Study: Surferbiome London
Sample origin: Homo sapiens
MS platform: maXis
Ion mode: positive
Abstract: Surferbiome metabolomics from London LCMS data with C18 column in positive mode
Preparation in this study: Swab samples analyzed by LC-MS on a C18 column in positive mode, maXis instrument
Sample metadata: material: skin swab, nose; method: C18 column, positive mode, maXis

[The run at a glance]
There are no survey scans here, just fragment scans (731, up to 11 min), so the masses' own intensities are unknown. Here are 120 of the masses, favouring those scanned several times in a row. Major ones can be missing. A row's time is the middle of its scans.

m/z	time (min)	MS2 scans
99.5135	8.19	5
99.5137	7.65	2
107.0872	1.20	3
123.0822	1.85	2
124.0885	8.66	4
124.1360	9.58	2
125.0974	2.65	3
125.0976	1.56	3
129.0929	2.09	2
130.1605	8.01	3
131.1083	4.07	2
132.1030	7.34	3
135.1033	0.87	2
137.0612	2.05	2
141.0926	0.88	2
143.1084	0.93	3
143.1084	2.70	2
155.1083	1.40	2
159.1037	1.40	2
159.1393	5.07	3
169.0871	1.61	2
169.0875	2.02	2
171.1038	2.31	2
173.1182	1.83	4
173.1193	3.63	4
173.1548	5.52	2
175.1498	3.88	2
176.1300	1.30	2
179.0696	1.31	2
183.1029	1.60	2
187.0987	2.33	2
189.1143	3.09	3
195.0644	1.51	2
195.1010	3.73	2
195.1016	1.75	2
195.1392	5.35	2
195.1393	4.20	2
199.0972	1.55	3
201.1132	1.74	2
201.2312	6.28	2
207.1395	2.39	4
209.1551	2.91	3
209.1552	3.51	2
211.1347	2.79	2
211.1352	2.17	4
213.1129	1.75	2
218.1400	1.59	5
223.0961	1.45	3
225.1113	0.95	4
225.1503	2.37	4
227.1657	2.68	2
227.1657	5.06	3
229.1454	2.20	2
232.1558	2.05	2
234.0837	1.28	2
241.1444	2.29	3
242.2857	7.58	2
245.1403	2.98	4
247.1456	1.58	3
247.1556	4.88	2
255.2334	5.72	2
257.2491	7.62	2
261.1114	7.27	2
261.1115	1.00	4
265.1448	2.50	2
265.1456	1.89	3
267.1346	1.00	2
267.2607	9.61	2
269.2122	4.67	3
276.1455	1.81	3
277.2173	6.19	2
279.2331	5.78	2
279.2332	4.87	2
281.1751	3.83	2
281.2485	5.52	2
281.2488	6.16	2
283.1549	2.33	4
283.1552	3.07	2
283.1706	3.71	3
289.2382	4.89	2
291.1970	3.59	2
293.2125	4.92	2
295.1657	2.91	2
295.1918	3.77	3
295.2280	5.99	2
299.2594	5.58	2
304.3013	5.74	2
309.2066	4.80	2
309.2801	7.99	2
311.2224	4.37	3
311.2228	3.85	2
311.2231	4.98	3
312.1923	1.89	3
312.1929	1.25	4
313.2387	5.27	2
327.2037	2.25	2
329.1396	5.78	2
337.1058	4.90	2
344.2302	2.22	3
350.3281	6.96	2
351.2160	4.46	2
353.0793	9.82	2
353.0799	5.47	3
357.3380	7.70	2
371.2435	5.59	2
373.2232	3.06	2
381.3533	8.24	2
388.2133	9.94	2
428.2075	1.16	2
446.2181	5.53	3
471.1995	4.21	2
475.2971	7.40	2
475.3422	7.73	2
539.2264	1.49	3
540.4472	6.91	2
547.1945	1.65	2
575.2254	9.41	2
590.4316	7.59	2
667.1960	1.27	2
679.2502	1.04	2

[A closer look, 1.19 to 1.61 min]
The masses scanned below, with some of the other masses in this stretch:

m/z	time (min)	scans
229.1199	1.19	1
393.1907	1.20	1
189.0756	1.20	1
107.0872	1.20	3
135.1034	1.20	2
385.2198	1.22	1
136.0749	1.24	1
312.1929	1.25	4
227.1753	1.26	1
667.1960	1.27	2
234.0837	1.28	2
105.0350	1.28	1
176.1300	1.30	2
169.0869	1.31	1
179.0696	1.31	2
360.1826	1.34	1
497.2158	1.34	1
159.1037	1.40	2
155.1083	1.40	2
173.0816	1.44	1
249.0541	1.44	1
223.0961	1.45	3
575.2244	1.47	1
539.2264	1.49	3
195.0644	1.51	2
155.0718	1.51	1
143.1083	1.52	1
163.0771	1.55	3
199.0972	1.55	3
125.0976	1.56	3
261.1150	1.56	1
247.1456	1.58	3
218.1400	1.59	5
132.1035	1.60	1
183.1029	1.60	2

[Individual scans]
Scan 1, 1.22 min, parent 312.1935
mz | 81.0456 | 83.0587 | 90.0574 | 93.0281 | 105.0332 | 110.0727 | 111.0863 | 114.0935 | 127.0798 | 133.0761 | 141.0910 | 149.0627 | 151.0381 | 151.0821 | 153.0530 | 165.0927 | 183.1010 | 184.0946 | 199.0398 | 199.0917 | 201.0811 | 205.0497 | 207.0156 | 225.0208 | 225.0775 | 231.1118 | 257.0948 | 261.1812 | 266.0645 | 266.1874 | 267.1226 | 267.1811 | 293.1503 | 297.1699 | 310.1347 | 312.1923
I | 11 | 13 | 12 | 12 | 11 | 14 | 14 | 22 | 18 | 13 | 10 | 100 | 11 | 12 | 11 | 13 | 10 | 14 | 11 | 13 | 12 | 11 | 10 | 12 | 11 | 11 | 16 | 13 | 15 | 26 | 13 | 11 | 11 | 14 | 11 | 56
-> Mass differences fit CH2O2 to 266.1874. Fragments with one fitting formula: 141.0910 C8H13O2+.

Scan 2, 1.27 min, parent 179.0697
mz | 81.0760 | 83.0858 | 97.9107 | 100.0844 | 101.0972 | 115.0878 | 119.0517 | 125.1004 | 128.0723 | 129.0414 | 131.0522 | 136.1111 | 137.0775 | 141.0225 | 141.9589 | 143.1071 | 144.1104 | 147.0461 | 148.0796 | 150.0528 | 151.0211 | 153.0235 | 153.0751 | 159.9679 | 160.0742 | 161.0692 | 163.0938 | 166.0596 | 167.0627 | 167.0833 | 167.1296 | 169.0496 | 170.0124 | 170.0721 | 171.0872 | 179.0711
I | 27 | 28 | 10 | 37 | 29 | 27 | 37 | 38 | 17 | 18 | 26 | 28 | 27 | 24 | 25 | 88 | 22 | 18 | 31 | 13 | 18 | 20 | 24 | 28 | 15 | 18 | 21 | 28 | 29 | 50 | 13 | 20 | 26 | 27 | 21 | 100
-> Fragments with one fitting formula: 83.0858 C6H11+.

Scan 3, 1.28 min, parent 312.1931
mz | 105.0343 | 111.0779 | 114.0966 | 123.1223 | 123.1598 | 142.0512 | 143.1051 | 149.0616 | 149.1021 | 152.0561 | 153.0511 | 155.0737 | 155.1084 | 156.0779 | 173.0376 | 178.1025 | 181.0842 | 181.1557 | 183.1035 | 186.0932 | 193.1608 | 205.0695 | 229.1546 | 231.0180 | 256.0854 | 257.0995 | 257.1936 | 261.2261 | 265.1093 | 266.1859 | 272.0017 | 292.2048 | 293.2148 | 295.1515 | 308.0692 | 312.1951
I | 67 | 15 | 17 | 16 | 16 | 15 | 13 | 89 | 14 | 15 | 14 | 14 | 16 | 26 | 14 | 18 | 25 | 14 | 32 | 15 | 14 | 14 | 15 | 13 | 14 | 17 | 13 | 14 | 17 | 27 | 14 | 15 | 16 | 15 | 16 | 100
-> Mass differences fit CH2O2 to 266.1859.

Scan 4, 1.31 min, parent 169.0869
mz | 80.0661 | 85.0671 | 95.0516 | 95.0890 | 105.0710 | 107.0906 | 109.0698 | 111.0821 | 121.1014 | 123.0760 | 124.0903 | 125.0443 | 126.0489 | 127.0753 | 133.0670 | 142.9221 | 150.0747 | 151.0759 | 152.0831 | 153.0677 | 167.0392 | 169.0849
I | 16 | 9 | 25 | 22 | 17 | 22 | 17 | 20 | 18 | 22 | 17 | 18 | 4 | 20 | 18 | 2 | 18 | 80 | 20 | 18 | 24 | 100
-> The ion is C9H13O3+. A better scan would help confirm this.

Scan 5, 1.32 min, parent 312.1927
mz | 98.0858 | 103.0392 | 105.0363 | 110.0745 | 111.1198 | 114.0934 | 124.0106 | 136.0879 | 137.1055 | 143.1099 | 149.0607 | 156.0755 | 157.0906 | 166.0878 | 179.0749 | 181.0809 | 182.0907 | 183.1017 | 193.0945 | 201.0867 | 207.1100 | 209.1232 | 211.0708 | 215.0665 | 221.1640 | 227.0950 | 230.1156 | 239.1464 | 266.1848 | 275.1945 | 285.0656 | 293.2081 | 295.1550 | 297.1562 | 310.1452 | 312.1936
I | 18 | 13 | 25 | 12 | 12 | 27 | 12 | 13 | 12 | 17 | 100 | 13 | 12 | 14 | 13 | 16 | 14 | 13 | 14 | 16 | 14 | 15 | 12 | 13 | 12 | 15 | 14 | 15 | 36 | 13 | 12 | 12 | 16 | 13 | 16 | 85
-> Mass differences fit CH2O2 to 266.1848. Fragments with one fitting formula: 103.0392 C4H7O3+.

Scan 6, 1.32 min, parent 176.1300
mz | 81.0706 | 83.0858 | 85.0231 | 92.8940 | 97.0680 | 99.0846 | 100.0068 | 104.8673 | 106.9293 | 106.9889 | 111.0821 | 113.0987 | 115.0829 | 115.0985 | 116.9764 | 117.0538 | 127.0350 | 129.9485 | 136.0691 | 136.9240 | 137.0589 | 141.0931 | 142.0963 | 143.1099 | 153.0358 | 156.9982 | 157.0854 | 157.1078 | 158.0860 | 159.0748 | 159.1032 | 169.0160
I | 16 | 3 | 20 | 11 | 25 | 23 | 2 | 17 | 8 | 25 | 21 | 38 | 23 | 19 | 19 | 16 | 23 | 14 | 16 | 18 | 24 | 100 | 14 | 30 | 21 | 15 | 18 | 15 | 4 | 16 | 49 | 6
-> Mass differences fit NH3 to 159.1032, H2O + NH3 to 141.0931.

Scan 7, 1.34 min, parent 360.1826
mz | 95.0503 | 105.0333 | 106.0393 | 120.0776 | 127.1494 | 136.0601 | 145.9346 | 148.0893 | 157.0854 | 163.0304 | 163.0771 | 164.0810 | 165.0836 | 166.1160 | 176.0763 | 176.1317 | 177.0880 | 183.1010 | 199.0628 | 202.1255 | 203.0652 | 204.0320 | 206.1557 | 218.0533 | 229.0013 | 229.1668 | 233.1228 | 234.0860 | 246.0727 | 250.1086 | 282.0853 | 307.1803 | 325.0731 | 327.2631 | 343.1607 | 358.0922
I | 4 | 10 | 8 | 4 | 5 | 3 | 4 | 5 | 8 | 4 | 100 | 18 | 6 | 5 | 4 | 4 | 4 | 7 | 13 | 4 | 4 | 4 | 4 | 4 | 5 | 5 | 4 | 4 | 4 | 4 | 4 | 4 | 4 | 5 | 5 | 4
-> Ion formula probably C20H26NO5+. A better scan would help confirm this. Some main peaks are unassigned, so the spectrum may be mixed.

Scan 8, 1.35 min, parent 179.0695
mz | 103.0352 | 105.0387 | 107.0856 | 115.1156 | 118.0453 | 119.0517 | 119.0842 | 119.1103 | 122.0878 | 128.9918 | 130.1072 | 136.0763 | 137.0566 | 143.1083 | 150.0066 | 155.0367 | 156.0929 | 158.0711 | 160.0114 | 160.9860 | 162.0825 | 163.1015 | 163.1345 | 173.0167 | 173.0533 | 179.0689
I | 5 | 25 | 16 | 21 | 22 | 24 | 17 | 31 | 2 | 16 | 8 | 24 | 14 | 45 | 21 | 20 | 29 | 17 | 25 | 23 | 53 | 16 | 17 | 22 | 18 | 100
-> Fragments with one fitting formula: 119.0842 C9H11+, 107.0856 C8H11+.

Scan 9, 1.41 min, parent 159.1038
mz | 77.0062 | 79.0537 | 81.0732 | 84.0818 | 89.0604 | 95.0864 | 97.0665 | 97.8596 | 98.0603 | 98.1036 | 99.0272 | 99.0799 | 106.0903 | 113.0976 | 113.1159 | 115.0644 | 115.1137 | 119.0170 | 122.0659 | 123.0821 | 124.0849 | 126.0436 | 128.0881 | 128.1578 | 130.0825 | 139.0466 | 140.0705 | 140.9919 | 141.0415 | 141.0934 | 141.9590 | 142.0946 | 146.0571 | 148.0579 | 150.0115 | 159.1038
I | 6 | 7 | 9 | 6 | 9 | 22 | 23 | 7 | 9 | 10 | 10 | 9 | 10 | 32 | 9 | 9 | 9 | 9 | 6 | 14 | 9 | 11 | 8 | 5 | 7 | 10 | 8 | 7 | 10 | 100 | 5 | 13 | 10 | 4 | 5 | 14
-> Mass differences fit H2O to 141.0934, 2 H2O to 123.0821, CH2O2 to 113.0976, CH2O2 + H2O to 95.0864.

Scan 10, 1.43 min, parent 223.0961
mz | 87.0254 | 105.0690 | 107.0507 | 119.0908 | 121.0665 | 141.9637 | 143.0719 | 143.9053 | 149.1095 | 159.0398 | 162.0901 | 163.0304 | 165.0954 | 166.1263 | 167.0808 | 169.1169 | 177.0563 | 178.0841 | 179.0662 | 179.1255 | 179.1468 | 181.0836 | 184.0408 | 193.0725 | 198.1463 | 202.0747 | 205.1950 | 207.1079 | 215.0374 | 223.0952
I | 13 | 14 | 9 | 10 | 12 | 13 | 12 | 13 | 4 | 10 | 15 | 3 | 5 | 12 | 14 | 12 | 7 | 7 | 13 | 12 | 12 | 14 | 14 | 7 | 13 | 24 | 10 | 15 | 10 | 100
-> Ion formula probably C12H15O4+. A better scan would help confirm this. Some main peaks are unassigned, so the spectrum may be mixed.

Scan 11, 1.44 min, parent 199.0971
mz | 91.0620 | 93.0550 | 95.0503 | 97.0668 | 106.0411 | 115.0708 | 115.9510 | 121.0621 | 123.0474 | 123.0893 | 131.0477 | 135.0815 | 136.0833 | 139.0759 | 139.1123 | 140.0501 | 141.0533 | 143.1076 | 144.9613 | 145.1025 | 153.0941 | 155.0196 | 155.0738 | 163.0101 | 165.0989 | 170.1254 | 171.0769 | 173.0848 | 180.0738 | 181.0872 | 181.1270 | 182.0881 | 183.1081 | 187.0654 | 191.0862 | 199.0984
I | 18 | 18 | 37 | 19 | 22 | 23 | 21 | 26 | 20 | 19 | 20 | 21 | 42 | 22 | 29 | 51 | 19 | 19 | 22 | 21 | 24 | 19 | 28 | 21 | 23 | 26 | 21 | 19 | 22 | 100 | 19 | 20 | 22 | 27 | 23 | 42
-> Ion formula probably C10H15O4+. Some main peaks are unassigned, so the spectrum may be mixed.

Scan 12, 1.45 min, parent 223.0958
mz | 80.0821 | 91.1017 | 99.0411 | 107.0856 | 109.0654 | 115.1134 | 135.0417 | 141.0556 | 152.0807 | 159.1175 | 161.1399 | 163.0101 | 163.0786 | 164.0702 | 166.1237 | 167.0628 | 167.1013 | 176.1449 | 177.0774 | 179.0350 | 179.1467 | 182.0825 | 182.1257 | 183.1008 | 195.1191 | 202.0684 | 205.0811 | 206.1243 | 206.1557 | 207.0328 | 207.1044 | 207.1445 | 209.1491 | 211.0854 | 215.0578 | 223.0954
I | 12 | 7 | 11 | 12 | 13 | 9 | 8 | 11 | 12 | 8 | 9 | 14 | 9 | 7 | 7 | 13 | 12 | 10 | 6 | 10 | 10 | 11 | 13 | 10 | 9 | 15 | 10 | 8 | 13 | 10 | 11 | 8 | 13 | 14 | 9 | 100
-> Ion formula probably C12H15O4+. A better scan would help confirm this.

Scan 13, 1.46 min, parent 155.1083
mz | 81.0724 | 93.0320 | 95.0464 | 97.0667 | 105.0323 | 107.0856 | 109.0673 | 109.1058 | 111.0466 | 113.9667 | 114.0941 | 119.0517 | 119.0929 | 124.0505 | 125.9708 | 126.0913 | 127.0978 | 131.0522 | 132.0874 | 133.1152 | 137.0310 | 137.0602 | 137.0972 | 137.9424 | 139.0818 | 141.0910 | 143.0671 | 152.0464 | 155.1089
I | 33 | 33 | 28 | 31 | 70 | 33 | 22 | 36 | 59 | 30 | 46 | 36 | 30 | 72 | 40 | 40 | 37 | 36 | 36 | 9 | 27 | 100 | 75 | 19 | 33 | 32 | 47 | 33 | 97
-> Mass differences fit H2O to 137.0972. Fragments with one fitting formula: 141.0910 C8H13O2+, 107.0856 C8H11+.

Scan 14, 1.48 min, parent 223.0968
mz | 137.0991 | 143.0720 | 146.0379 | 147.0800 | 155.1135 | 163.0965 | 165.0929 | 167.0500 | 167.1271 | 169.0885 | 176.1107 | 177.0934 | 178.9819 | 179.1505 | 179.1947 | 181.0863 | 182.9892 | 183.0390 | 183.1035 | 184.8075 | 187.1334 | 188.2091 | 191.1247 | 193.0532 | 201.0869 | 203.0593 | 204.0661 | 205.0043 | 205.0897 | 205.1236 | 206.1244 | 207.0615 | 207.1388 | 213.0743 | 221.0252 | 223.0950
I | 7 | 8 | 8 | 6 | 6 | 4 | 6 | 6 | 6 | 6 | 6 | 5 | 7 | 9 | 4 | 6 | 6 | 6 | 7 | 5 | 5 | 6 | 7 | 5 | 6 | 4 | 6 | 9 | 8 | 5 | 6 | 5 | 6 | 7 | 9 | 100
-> Ion formula probably C12H15O4+.

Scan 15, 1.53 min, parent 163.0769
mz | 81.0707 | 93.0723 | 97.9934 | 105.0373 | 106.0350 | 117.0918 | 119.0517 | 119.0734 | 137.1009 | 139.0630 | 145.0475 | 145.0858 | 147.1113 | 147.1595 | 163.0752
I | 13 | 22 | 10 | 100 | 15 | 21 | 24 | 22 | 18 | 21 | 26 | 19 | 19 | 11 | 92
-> No annotation.

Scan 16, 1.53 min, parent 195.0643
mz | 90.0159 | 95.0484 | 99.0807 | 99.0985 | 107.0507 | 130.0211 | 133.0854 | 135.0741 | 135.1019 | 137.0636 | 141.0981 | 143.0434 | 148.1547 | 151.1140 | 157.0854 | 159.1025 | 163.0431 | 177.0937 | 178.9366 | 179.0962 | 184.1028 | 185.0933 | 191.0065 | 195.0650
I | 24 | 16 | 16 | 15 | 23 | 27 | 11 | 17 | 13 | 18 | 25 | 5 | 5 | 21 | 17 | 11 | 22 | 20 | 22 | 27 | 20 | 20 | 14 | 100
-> Fragments with one fitting formula: 99.0807 C6H11O+.

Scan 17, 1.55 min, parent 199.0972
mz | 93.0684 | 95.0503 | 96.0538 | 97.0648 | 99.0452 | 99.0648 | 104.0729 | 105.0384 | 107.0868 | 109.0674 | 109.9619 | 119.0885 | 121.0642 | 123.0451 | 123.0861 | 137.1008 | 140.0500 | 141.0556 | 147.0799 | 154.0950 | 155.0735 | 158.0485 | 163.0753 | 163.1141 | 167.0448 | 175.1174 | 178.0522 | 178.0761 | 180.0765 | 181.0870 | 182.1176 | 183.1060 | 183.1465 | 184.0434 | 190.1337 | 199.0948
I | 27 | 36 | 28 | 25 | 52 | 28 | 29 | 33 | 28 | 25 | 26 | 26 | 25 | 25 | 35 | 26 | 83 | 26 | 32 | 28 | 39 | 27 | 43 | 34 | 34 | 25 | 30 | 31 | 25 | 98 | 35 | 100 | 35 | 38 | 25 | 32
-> Ion formula probably C10H15O4+. Some main peaks are unassigned, so the spectrum may be mixed.

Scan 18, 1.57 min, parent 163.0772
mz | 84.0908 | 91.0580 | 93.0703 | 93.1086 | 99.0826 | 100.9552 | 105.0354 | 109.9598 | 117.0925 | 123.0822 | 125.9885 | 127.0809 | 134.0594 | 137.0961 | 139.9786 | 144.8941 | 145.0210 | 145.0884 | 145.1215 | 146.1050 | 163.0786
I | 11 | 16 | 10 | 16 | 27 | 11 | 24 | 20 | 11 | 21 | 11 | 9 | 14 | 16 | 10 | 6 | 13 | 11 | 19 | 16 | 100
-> Fragments with one fitting formula: 93.0703 C7H9+.

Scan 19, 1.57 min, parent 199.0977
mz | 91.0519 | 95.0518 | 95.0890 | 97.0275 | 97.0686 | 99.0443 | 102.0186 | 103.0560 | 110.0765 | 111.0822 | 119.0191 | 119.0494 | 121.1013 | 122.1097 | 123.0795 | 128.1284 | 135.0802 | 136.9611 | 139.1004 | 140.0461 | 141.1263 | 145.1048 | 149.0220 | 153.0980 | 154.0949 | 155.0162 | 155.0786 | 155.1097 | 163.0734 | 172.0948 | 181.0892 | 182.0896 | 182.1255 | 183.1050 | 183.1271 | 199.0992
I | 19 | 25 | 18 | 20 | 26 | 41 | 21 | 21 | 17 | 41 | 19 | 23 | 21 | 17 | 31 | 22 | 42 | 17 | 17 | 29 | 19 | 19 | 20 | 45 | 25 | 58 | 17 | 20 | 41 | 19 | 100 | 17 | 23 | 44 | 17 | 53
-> Mass differences fit CH2O2 + H2O to 135.0802. Fragments with one fitting formula: 135.0802 C9H11O+, 121.1013 C9H13+, 99.0443 C5H7O2+.

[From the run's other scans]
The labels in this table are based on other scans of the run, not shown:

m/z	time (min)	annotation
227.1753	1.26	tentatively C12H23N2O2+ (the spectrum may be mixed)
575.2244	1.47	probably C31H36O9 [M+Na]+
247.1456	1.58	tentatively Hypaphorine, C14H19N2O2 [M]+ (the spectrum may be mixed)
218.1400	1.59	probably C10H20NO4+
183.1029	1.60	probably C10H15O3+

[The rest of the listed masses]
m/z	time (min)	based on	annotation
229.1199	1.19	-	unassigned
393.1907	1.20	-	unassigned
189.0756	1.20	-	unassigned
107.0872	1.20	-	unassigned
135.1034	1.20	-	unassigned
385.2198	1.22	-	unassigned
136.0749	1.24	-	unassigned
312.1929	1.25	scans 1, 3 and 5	unassigned
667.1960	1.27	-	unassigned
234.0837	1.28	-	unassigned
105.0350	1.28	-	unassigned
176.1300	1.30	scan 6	unassigned
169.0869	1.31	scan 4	probably C9H13O3+
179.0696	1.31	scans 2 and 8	unassigned
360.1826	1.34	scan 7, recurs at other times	tentatively C20H26NO5+ (the spectrum may be mixed) (perhaps background, or a peak's tail)
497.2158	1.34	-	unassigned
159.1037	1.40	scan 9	unassigned
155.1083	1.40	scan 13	unassigned
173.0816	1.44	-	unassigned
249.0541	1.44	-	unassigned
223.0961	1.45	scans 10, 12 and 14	tentatively C12H15O4+ (the spectrum may be mixed)
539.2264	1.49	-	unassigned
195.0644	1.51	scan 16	unassigned
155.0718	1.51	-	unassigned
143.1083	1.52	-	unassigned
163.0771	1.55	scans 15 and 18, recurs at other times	unassigned (perhaps background, or a peak's tail)
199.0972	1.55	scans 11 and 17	tentatively C10H15O4+ (the spectrum may be mixed)
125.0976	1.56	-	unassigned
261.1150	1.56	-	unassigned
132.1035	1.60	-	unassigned